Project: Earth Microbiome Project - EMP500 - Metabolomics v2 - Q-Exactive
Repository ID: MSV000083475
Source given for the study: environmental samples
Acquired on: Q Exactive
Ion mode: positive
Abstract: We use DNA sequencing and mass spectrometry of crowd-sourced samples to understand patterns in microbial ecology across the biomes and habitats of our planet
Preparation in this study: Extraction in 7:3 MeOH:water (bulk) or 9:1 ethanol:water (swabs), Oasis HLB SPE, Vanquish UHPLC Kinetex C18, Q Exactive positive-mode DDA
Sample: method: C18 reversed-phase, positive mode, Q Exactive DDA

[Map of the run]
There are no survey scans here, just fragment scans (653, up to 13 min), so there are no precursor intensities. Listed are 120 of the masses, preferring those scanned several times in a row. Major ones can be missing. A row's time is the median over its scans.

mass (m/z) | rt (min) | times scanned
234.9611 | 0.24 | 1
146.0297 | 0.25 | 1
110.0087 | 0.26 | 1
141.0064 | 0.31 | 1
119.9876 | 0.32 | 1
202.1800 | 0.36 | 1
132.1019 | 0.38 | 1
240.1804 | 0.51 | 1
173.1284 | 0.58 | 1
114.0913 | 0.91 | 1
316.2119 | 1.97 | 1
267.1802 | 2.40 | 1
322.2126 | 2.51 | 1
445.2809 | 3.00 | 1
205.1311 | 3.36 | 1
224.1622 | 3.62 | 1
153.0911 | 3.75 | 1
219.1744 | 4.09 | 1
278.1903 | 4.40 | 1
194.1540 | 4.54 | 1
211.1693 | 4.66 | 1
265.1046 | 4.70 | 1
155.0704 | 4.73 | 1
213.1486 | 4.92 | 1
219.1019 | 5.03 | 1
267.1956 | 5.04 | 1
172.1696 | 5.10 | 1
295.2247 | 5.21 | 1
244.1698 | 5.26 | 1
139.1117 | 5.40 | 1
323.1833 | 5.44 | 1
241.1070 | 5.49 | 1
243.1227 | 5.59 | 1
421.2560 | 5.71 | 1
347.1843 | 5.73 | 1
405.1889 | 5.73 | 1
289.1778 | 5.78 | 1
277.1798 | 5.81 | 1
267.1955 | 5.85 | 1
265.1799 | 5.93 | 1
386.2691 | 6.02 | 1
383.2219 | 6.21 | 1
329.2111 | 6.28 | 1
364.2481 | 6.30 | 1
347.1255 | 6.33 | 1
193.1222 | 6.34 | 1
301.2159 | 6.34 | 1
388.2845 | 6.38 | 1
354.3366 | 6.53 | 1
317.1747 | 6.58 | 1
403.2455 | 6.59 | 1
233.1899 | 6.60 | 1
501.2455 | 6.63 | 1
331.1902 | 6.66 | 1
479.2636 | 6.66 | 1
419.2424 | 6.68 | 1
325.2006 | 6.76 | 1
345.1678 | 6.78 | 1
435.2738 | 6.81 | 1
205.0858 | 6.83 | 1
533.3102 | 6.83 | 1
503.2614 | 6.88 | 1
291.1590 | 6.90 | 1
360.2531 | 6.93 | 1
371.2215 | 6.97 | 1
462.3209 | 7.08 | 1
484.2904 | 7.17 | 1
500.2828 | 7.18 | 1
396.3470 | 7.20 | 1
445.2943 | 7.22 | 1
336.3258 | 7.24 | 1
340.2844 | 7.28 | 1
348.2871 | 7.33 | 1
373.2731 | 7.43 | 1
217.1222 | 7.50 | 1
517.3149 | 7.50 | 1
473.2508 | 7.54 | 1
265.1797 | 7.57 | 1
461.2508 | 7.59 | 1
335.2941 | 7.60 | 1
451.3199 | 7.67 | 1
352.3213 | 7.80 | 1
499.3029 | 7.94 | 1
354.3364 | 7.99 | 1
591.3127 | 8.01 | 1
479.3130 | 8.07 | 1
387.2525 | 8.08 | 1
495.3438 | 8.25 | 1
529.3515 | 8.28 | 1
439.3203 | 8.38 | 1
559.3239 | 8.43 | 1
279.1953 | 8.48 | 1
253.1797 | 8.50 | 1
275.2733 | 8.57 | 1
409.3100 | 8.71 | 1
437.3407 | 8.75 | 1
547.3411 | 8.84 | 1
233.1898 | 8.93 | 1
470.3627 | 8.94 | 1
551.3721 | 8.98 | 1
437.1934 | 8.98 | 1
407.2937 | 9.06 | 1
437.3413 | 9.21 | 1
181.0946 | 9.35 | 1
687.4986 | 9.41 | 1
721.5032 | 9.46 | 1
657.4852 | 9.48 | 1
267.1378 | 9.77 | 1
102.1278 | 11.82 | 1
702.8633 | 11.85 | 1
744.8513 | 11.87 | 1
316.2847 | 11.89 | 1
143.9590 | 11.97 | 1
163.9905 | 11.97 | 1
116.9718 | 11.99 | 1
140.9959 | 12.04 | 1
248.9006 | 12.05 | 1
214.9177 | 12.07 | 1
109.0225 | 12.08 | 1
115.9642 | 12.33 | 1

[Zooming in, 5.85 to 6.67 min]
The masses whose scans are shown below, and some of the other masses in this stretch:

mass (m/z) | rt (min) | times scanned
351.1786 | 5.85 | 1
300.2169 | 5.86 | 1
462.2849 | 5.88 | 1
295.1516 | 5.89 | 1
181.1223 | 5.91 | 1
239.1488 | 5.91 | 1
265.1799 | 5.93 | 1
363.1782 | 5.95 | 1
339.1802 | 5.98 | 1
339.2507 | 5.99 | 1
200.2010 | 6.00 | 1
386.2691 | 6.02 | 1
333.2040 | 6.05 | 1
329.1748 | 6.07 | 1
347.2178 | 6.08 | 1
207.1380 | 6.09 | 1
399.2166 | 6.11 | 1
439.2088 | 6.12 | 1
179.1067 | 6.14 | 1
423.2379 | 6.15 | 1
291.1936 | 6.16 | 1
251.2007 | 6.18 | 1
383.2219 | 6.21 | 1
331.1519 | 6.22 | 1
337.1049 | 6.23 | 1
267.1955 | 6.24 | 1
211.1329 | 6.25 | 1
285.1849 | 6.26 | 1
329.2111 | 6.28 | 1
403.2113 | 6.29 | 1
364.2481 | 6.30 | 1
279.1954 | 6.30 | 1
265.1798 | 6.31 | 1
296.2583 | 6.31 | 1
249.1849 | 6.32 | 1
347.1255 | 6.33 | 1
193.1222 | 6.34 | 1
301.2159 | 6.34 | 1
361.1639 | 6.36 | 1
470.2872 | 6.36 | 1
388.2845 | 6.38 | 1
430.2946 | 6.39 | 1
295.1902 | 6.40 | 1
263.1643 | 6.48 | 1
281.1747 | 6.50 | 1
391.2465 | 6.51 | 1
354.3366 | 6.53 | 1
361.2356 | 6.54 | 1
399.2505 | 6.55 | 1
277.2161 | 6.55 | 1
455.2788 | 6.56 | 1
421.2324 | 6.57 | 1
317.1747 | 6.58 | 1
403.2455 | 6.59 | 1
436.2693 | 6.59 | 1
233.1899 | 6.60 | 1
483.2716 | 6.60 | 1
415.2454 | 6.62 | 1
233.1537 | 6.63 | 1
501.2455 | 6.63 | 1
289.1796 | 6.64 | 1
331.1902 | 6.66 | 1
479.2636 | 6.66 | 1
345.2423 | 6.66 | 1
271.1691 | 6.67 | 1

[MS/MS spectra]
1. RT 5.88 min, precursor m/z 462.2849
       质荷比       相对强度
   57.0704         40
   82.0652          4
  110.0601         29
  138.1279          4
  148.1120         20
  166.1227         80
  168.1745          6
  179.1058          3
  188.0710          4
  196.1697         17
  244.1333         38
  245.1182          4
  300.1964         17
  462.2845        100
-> Ion formula C26H40NO6+; adduct and structure open. (p = 0.97).
Assigned peaks:
  m/z 462.2845 C26H40NO6+ precursor
  m/z 300.1964 C19H26NO2+ (loss of C7H14O4)
  m/z 245.1182 C15H17O3+
  m/z 244.1333 C15H18NO2+
  m/z 196.1697 C12H22NO+
  m/z 188.0710 C11H10NO2+
  m/z 179.1058 C11H15O2+
  m/z 168.1745 C11H22N+
  m/z 166.1227 C10H16NO+
  m/z 148.1120 C10H14N+
  m/z 138.1279 C9H16N+
  m/z 110.0601 C6H8NO+
  m/z 82.0652 C5H8N+
  m/z 57.0704 C4H9+

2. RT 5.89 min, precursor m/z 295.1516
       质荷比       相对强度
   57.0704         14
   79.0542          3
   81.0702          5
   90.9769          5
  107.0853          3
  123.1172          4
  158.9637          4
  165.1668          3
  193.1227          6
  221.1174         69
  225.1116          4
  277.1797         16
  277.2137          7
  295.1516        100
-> Ion formula C14H24NaO5+; adduct and structure open. Another ion of the same compound would help confirm this. (p = 0.91).
Assigned peaks:
  m/z 295.1516 C14H24NaO5+ precursor
  m/z 225.1116 C12H17O4+
  m/z 221.1174 C13H17O3+
  m/z 193.1227 C12H17O2+
  m/z 123.1172 C9H15+ (loss of C5H9NaO5)
  m/z 107.0853 C8H11+ (loss of C6H13NaO5)
  m/z 81.0702 C6H9+
  m/z 79.0542 C6H7+
  m/z 57.0704 C4H9+

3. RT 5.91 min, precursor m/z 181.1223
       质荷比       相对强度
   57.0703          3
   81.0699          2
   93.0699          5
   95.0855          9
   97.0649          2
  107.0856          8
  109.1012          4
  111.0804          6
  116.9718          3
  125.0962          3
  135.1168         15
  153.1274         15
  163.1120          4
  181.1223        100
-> Ion formula C11H17O2+; adduct and structure open. (p = 1.00).
Assigned peaks:
  m/z 181.1223 C11H17O2+ precursor
  m/z 163.1120 C11H15O+ (loss of H2O)
  m/z 153.1274 C10H17O+ (loss of CO)
  m/z 135.1168 C10H15+ (loss of CH2O2)
  m/z 125.0962 C8H13O+ (loss of C3H4O)
  m/z 111.0804 C7H11O+ (loss of C4H6O)
  m/z 109.1012 C8H13+ (loss of C3H4O2)
  m/z 107.0856 C8H11+ (loss of C3H6O2)
  m/z 97.0649 C6H9O+ (loss of C5H8O)
  m/z 95.0855 C7H11+ (loss of C4H6O2)
  m/z 93.0699 C7H9+ (loss of C4H8O2)
  m/z 81.0699 C6H9+ (loss of C5H8O2)
  m/z 57.0703 C4H9+ (loss of C7H8O2)

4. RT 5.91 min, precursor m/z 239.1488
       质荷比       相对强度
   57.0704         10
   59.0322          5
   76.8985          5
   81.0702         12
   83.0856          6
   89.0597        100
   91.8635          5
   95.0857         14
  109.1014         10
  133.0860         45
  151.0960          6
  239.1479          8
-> [M+H]+ of C10H22O6; best candidate, uncertain: pentaethylene glycol, OCCOCCOCCOCCOCCO. (p = 0.58). Likely class: Organooxygen compounds.
Structure candidates for C10H22O6 [M+H]+, most likely first:
  pentaethylene glycol, OCCOCCOCCOCCOCCO (58%)
  none of these (42%)
Assigned peaks:
  m/z 239.1479 C10H23O6+ precursor
  m/z 151.0960 C6H15O4+ (loss of C4H8O2)
  m/z 133.0860 C6H13O3+ (loss of C4H10O3)
  m/z 109.1014 C8H13+
  m/z 95.0857 C7H11+
  m/z 89.0597 C4H9O2+ (loss of C6H14O4)
  m/z 83.0856 C6H11+
  m/z 81.0702 C6H9+
  m/z 57.0704 C4H9+ (loss of C6H14O6)

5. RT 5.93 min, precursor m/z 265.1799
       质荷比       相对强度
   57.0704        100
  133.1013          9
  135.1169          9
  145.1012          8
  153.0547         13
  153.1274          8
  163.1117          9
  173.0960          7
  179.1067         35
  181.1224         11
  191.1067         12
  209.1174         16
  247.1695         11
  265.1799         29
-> C16H25O3+; most likely C16H24O3 as [M+H]+. No structure assigned. (p = 0.76).
Assigned peaks:
  m/z 265.1799 C16H25O3+ precursor
  m/z 247.1695 C16H23O2+ (loss of H2O)
  m/z 209.1174 C12H17O3+ (loss of C4H8)
  m/z 191.1067 C12H15O2+ (loss of C4H10O)
  m/z 181.1224 C11H17O2+ (loss of C5H8O)
  m/z 179.1067 C11H15O2+ (loss of C5H10O)
  m/z 163.1117 C11H15O+ (loss of C5H10O2)
  m/z 153.1274 C10H17O+ (loss of C6H8O2)
  m/z 153.0547 C8H9O3+ (loss of C8H16)
  m/z 145.1012 C11H13+ (loss of C5H12O3)
  m/z 135.1169 C10H15+ (loss of C6H10O3)
  m/z 133.1013 C10H13+ (loss of C6H12O3)
  m/z 57.0704 C4H9+

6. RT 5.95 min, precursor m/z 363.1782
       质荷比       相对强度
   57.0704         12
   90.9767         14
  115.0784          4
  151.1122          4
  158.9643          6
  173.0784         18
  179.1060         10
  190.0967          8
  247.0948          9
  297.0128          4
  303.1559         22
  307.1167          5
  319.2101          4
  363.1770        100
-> Mass differences fit C4H8 to 307.1167. Small ions: 151.1122 C10H15O+, 57.0704 C4H9+.

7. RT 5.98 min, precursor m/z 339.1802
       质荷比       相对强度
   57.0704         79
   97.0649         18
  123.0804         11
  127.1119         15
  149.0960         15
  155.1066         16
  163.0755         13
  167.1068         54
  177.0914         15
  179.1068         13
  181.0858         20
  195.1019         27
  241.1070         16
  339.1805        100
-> Ion formula C18H27O6+; adduct and structure open. (p = 0.91).
Assigned peaks:
  m/z 339.1805 C18H27O6+ precursor
  m/z 241.1070 C12H17O5+ (loss of C6H10O)
  m/z 195.1019 C11H15O3+ (loss of C7H12O3)
  m/z 181.0858 C10H13O3+ (loss of C8H14O3)
  m/z 179.1068 C11H15O2+ (loss of C7H12O4)
  m/z 177.0914 C11H13O2+ (loss of C7H14O4)
  m/z 167.1068 C10H15O2+ (loss of C8H12O4)
  m/z 163.0755 C10H11O2+ (loss of C8H16O4)
  m/z 155.1066 C9H15O2+ (loss of C9H12O4)
  m/z 149.0960 C10H13O+ (loss of C8H14O5)
  m/z 127.1119 C8H15O+
  m/z 123.0804 C8H11O+
  m/z 97.0649 C6H9O+
  m/z 57.0704 C4H9+

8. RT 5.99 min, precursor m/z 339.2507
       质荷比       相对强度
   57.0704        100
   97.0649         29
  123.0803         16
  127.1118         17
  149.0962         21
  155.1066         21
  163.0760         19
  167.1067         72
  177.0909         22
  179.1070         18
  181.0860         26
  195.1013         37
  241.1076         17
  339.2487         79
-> Small ions: 127.1118 C8H15O+, 123.0803 C8H11O+, 97.0649 C6H9O+.

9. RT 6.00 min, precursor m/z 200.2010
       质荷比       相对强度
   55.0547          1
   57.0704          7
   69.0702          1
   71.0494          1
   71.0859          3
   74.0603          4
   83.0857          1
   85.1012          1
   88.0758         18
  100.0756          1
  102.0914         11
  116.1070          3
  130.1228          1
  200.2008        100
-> Likely Dodecanamide, CCCCCCCCCCCC(N)=O or a close isomer (C12H25NO, [M+H]+). (p = 0.76).
Assigned peaks:
  m/z 200.2008 C12H26NO+ precursor
  m/z 130.1228 C7H16NO+ (loss of C5H10)
  m/z 116.1070 C6H14NO+ (loss of C6H12)
  m/z 102.0914 C5H12NO+ (loss of C7H14)
  m/z 100.0756 C5H10NO+ (loss of C7H16)
  m/z 88.0758 C4H10NO+ (loss of C8H16)
  m/z 85.1012 C6H13+ (loss of C6H13NO)
  m/z 83.0857 C6H11+ (loss of C6H15NO)
  m/z 74.0603 C3H8NO+ (loss of C9H18)
  m/z 71.0859 C5H11+ (loss of C7H15NO)
  m/z 69.0702 C5H9+ (loss of C7H17NO)
  m/z 57.0704 C4H9+ (loss of C8H17NO)

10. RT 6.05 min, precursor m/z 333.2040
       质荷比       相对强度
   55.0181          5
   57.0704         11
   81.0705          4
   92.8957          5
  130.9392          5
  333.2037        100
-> Ion formula probably C18H30NaO4+. Another ion of the same compound would help confirm this. (p = 0.75).
Assigned peaks:
  m/z 333.2037 C18H30NaO4+ precursor
  m/z 81.0705 C6H9+
  m/z 57.0704 C4H9+
  m/z 55.0181 C3H3O+

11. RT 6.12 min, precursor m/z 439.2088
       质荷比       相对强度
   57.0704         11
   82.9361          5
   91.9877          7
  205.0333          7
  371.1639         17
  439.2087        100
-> Ion formula probably C24H32NaO6+.

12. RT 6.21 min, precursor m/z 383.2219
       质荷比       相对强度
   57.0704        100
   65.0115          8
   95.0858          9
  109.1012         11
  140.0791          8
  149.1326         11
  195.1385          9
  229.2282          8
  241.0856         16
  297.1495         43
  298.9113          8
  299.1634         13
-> Ion formula C24H31O4+; adduct and structure open. (p = 0.91).
Assigned peaks:
  m/z 299.1634 C19H23O3+ (loss of C5H8O)
  m/z 241.0856 C15H13O3+ (loss of C9H18O)
  m/z 195.1385 C12H19O2+ (loss of C12H12O2)
  m/z 149.1326 C11H17+
  m/z 109.1012 C8H13+
  m/z 95.0858 C7H11+
  m/z 57.0704 C4H9+

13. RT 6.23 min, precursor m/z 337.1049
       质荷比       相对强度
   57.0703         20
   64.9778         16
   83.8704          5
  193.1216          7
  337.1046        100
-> Ion formula probably C18H18NaO5+. A better scan would help confirm this.

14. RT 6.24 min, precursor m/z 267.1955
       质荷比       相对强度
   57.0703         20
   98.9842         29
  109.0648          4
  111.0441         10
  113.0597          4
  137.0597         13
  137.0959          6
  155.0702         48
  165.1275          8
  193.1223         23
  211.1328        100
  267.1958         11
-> C16H27O3+; most likely C16H26O3 as [M+H]+. No structure assigned. (p = 0.87).
Assigned peaks:
  m/z 267.1958 C16H27O3+ precursor
  m/z 211.1328 C12H19O3+ (loss of C4H8)
  m/z 193.1223 C12H17O2+ (loss of C4H10O)
  m/z 165.1275 C11H17O+ (loss of C5H10O2)
  m/z 155.0702 C8H11O3+ (loss of C8H16)
  m/z 137.0959 C9H13O+ (loss of C7H14O2)
  m/z 137.0597 C8H9O2+ (loss of C8H18O)
  m/z 111.0441 C6H7O2+ (loss of C10H20O)
  m/z 57.0703 C4H9+

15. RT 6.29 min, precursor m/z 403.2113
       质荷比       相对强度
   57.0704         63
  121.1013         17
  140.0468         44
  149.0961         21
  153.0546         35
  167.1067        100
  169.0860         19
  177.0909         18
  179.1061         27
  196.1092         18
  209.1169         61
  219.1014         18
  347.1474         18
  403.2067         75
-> Small ions: 169.0860 C9H13O3+, 167.1067 C10H15O2+, 153.0546 C8H9O3+, 149.0961 C10H13O+, 121.1013 C9H13+.

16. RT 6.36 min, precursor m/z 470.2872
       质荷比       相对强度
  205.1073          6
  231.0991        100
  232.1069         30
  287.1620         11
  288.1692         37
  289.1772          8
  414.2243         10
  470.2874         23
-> Ion formula probably C26H41NNaO5+. Another ion of the same compound would help confirm this. (p = 0.58).
Assigned peaks:
  m/z 470.2874 C26H41NNaO5+ precursor
  m/z 414.2243 C22H33NNaO5+ (loss of C4H8)
  m/z 289.1772 C16H26NaO3+ (loss of C10H15NO2)
  m/z 288.1692 C16H25NaO3+•
  m/z 287.1620 C16H24NaO3+ (loss of C10H17NO2)
  m/z 232.1069 C12H17NaO3+•
  m/z 231.0991 C12H16NaO3+
  m/z 205.1073 C9H17O5+

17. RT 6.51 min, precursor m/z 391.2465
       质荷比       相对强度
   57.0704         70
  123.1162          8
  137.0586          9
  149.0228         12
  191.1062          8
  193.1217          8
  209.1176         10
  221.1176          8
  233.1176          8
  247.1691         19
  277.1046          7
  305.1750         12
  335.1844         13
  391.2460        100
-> Mass differences fit C4H8 to 335.1844. Small ions: 149.0228 C8H5O3+, 57.0704 C4H9+.

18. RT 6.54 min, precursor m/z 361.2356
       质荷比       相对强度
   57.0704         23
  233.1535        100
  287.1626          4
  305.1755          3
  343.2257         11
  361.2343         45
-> Ion formula probably C20H34NaO4+. A better scan would help confirm this. (p = 0.74).
Assigned peaks:
  m/z 361.2343 C20H34NaO4+ precursor
  m/z 233.1535 C15H21O2+
  m/z 57.0704 C4H9+

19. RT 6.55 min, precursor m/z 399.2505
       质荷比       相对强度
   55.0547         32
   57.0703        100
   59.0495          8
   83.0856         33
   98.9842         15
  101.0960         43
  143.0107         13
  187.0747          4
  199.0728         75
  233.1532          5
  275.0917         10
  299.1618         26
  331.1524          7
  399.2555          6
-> Tri(butoxyethyl)phosphate, CCCCOCCOP(=O)(OCCOCCCC)OCCOCCCC; C18H39O7P, [M+H]+. No standard was run. (p = 0.96).
Structure candidates for C18H39O7P [M+H]+, most likely first:
  Tri(butoxyethyl)phosphate, CCCCOCCOP(=O)(OCCOCCCC)OCCOCCCC (96%)
  none of these (4%)
Assigned peaks:
  m/z 299.1618 C12H28O6P+ (piece *OP(=O)(OCCOCCCC)OCCOCCCC)
  m/z 233.1532 C15H21O2+
  m/z 199.0728 C6H16O5P+
  m/z 143.0107 C2H8O5P+
  m/z 101.0960 C6H13O+ (piece *CCOCCCC)
  m/z 98.9842 H4O4P+
  m/z 83.0856 C6H11+
  m/z 59.0495 C3H7O+
  m/z 57.0703 C4H9+ (piece *CCCC)
  m/z 55.0547 C4H7+

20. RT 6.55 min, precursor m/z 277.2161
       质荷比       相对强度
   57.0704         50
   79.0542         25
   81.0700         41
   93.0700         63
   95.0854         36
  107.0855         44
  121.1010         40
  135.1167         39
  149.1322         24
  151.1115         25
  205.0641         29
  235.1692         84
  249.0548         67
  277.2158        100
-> Ion formula C18H29O2+; adduct and structure open. (p = 1.00).
Assigned peaks:
  m/z 277.2158 C18H29O2+ precursor
  m/z 235.1692 C15H23O2+ (loss of C3H6)
  m/z 151.1115 C10H15O+ (loss of C8H14O)
  m/z 149.1322 C11H17+ (loss of C7H12O2)
  m/z 135.1167 C10H15+ (loss of C8H14O2)
  m/z 121.1010 C9H13+ (loss of C9H16O2)
  m/z 107.0855 C8H11+ (loss of C10H18O2)
  m/z 95.0854 C7H11+ (loss of C11H18O2)
  m/z 93.0700 C7H9+ (loss of C11H20O2)
  m/z 81.0700 C6H9+ (loss of C12H20O2)
  m/z 79.0542 C6H7+ (loss of C12H22O2)
  m/z 57.0704 C4H9+

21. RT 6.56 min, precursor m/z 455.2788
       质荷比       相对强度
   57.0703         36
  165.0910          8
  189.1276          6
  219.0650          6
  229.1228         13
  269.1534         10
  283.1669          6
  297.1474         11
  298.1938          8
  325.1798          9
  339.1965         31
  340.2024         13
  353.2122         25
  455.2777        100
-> Ion formula probably C28H39O5+.

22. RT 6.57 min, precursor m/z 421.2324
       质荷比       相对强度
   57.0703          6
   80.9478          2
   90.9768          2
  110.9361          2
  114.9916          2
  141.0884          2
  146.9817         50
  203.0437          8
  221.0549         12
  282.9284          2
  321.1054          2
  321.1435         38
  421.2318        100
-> Elutes with scan 19, and together they fit one molecule, C18H39O7P, as [M+H]+ there and [M+Na]+ here. So this ion is probably C18H39NaO7P+.
Structure candidates for C18H39O7P [M+Na]+, most likely first:
  Tri(butoxyethyl)phosphate, CCCCOCCOP(=O)(OCCOCCCC)OCCOCCCC (17%)
  none of these (83%)
Assigned peaks:
  m/z 421.2318 C18H39NaO7P+ precursor
  m/z 321.1435 C12H27NaO6P+ (loss of C6H12O)
  m/z 221.0549 C6H15NaO5P+
  m/z 203.0437 C6H13NaO4P+
  m/z 146.9817 C2H5NaO4P+
  m/z 141.0884 C6H14NaO2+
  m/z 57.0703 C4H9+

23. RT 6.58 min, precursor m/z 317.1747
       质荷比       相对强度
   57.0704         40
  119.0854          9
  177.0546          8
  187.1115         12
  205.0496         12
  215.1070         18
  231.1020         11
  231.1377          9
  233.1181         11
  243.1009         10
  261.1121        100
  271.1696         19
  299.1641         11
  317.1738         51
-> C19H25O4+; most likely C19H24O4 as [M+H]+. No structure assigned. (p = 0.84).
Assigned peaks:
  m/z 317.1738 C19H25O4+ precursor
  m/z 299.1641 C19H23O3+ (loss of H2O)
  m/z 271.1696 C18H23O2+ (loss of CH2O2)
  m/z 261.1121 C15H17O4+ (loss of C4H8)
  m/z 243.1009 C15H15O3+ (loss of C4H10O)
  m/z 233.1181 C14H17O3+ (loss of C5H8O)
  m/z 231.1377 C15H19O2+ (loss of C4H6O2)
  m/z 231.1020 C14H15O3+ (loss of C5H10O)
  m/z 215.1070 C14H15O2+ (loss of C5H10O2)
  m/z 205.0496 C11H9O4+ (loss of C8H16)
  m/z 187.1115 C13H15O+ (loss of C6H10O3)
  m/z 177.0546 C10H9O3+ (loss of C9H16O)
  m/z 119.0854 C9H11+ (loss of C10H14O4)
  m/z 57.0704 C4H9+

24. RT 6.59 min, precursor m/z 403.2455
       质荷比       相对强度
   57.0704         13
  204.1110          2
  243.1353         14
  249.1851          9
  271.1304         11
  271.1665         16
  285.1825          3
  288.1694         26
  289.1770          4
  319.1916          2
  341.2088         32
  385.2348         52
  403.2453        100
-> Ion formula probably C22H36NaO5+. Another ion of the same compound would help confirm this. (p = 0.81).
Assigned peaks:
  m/z 403.2453 C22H36NaO5+ precursor
  m/z 385.2348 C22H34NaO4+ (loss of H2O)
  m/z 341.2088 C20H30NaO3+ (loss of C2H6O2)
  m/z 289.1770 C16H26NaO3+ (loss of C6H10O2)
  m/z 288.1694 C16H25NaO3+•
  m/z 285.1825 C17H26NaO2+ (loss of C5H10O3)
  m/z 271.1665 C16H24NaO2+ (loss of C6H12O3)
  m/z 271.1304 C15H20NaO3+ (loss of C7H16O2)
  m/z 249.1851 C16H25O2+ (loss of C6H11NaO3)
  m/z 243.1353 C14H20NaO2+ (loss of C8H16O3)
  m/z 57.0704 C4H9+

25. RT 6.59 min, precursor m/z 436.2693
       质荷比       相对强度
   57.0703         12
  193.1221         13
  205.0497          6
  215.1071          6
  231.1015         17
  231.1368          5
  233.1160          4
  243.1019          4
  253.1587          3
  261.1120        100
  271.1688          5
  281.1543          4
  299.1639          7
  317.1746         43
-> Ion formula probably C24H38NO6+. (p = 0.77).
Assigned peaks:
  m/z 317.1746 C19H25O4+ (loss of C5H13NO2)
  m/z 271.1688 C18H23O2+ (loss of C6H15NO4)
  m/z 261.1120 C15H17O4+ (loss of C9H21NO2)
  m/z 231.1015 C14H15O3+
  m/z 215.1071 C14H15O2+
  m/z 205.0497 C11H9O4+
  m/z 193.1221 C12H17O2+
  m/z 57.0703 C4H9+

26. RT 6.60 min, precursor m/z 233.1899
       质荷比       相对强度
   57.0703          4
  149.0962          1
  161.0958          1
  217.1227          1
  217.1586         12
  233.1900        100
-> Ion formula C16H25O+; adduct and structure open. (p = 0.99).
Assigned peaks:
  m/z 233.1900 C16H25O+ precursor
  m/z 217.1586 C15H21O+ (loss of CH4)
  m/z 161.0958 C11H13O+ (loss of C5H12)
  m/z 149.0962 C10H13O+ (loss of C6H12)
  m/z 57.0703 C4H9+ (loss of C12H16O)

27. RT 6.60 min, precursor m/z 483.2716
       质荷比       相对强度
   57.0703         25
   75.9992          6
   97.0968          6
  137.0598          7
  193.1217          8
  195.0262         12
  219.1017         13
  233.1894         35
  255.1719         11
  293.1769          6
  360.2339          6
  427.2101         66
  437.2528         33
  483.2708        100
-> Mass differences fit C4H8 to 427.2101. Small ions: 137.0598 C8H9O2+, 57.0703 C4H9+.

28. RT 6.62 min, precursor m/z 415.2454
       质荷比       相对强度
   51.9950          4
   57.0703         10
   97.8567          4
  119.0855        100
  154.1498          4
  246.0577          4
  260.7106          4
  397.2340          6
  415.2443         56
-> C23H36NaO5+; most likely C23H36O5 as [M+Na]+. No structure assigned. Another ion of the same compound would help confirm this. (p = 0.82).
Assigned peaks:
  m/z 415.2443 C23H36NaO5+ precursor
  m/z 397.2340 C23H34NaO4+ (loss of H2O)
  m/z 119.0855 C9H11+
  m/z 57.0703 C4H9+

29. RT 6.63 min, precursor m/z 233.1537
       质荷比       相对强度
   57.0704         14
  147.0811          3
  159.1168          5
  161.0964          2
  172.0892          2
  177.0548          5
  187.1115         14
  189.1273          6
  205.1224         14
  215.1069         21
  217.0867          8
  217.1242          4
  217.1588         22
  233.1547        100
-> C15H21O2+; most likely C15H20O2 as [M+H]+. No structure assigned. (p = 0.73).
Assigned peaks:
  m/z 233.1547 C15H21O2+ precursor
  m/z 205.1224 C13H17O2+ (loss of C2H4)
  m/z 189.1273 C13H17O+ (loss of C2H4O)
  m/z 187.1115 C13H15O+ (loss of C2H6O)
  m/z 172.0892 C12H12O+•
  m/z 161.0964 C11H13O+ (loss of C4H8O)
  m/z 159.1168 C12H15+ (loss of C3H6O2)
  m/z 147.0811 C10H11O+ (loss of C5H10O)
  m/z 57.0704 C4H9+ (loss of C11H12O2)

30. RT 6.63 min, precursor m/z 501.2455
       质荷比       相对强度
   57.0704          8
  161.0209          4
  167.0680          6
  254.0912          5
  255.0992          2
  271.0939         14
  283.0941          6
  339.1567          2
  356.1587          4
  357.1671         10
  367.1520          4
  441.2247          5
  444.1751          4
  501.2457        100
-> C26H38NaO8+; most likely C26H38O8 as [M+Na]+. No structure assigned. (p = 0.96).
Assigned peaks:
  m/z 501.2457 C26H38NaO8+ precursor
  m/z 444.1751 C22H29NaO8+•
  m/z 441.2247 C24H34NaO6+ (loss of C2H4O2)
  m/z 367.1520 C20H24NaO5+ (loss of C6H14O3)
  m/z 357.1671 C19H26NaO5+ (loss of C7H12O3)
  m/z 356.1587 C19H25NaO5+•
  m/z 339.1567 C19H24NaO4+ (loss of C7H14O4)
  m/z 283.0941 C15H16NaO4+
  m/z 271.0939 C14H16NaO4+
  m/z 255.0992 C14H16NaO3+
  m/z 254.0912 C14H15NaO3+•
  m/z 167.0680 C7H12NaO3+
  m/z 161.0209 C7H6NaO3+
  m/z 57.0704 C4H9+

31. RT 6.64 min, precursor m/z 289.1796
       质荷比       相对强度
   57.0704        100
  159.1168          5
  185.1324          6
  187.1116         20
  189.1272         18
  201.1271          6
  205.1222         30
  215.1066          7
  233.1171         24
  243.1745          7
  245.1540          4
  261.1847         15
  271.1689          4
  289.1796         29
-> Ion formula C18H25O3+; adduct and structure open. (p = 0.99).
Assigned peaks:
  m/z 289.1796 C18H25O3+ precursor
  m/z 271.1689 C18H23O2+ (loss of H2O)
  m/z 261.1847 C17H25O2+ (loss of CO)
  m/z 245.1540 C16H21O2+ (loss of C2H4O)
  m/z 243.1745 C17H23O+ (loss of CH2O2)
  m/z 233.1171 C14H17O3+ (loss of C4H8)
  m/z 215.1066 C14H15O2+ (loss of C4H10O)
  m/z 205.1222 C13H17O2+ (loss of C5H8O)
  m/z 201.1271 C14H17O+ (loss of C4H8O2)
  m/z 189.1272 C13H17O+ (loss of C5H8O2)
  m/z 187.1116 C13H15O+ (loss of C5H10O2)
  m/z 185.1324 C14H17+ (loss of C4H8O3)
  m/z 159.1168 C12H15+ (loss of C6H10O3)
  m/z 57.0704 C4H9+

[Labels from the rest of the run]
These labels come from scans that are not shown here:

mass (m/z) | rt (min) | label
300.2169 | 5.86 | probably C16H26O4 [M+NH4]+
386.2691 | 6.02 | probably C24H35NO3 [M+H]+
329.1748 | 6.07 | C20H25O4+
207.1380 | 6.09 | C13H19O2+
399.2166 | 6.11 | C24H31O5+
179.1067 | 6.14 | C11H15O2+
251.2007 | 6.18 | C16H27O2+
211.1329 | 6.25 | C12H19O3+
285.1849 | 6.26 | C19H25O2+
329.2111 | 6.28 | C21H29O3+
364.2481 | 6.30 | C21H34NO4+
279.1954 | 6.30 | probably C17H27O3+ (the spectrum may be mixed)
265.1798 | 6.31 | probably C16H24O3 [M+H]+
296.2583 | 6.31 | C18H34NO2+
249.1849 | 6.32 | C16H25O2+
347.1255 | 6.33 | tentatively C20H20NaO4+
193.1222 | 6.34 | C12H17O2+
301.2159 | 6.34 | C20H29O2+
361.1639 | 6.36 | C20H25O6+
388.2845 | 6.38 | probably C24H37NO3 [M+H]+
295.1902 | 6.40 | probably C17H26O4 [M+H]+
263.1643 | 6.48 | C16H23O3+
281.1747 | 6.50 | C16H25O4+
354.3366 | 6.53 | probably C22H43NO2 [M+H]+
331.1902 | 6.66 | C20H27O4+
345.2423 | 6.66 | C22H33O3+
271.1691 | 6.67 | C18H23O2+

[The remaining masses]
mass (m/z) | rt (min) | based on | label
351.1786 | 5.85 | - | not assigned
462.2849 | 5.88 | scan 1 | C26H40NO6+
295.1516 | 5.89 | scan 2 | probably C14H24NaO5+
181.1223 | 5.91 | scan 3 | C11H17O2+
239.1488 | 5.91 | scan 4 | tentatively pentaethylene glycol, C10H22O6 [M+H]+, usually a lab contaminant
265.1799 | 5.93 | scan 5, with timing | probably [M+H-H2O]+ of the molecule that gives 300.2169 (C16H26O4)
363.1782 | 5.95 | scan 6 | not assigned
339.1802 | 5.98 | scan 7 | C18H27O6+
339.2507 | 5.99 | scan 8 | not assigned
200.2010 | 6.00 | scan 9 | likely Dodecanamide or an isomer, C12H25NO [M+H]+, usually a lab contaminant
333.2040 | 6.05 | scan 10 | tentatively C18H30NaO4+
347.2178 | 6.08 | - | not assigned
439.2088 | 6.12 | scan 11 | tentatively C24H32NaO6+
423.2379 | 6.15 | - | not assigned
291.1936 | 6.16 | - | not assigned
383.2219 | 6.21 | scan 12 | C24H31O4+
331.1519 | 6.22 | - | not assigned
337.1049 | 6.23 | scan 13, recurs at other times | tentatively C18H18NaO5+ (perhaps background, or a peak's tail)
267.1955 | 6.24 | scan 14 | probably C16H26O3 [M+H]+
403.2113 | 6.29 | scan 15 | not assigned
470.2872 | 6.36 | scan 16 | tentatively C26H41NNaO5+
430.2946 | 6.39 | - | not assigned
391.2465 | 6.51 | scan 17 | not assigned
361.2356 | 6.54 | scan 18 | tentatively C20H34NaO4+
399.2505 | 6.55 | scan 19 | Tri(butoxyethyl)phosphate, C18H39O7P [M+H]+, usually a lab contaminant
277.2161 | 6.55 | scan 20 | C18H29O2+
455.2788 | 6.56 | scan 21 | tentatively C28H39O5+
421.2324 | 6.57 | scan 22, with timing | probably [M+Na]+ of the molecule that gives 399.2505 (Tri(butoxyethyl)phosphate), usually a lab contaminant
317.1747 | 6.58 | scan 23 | probably C19H24O4 [M+H]+
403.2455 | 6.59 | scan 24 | tentatively C22H36NaO5+
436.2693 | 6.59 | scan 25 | tentatively C24H38NO6+
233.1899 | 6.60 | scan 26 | C16H25O+
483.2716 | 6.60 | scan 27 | not assigned
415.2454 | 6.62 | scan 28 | probably C23H36O5 [M+Na]+
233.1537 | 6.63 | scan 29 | probably C15H20O2 [M+H]+
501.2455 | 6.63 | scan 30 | probably C26H38O8 [M+Na]+
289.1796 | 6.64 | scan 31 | C18H25O3+
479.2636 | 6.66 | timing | probably [M+H]+ of the molecule that gives 501.2455 (C26H38O8)

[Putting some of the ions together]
- At 5.86 min, 2 masses probably come from one molecule, C16H26O4: 300.2169 [M+NH4]+ and 265.1799 [M+H-H2O]+.
- At 6.55 min, 2 masses probably come from one molecule, Tri(butoxyethyl)phosphate (C18H39O7P), usually a lab contaminant: 399.2505 [M+H]+ and 421.2324 [M+Na]+.
- At 6.63 min, 2 masses probably come from one molecule, C26H38O8: 501.2455 [M+Na]+ and 479.2636 [M+H]+.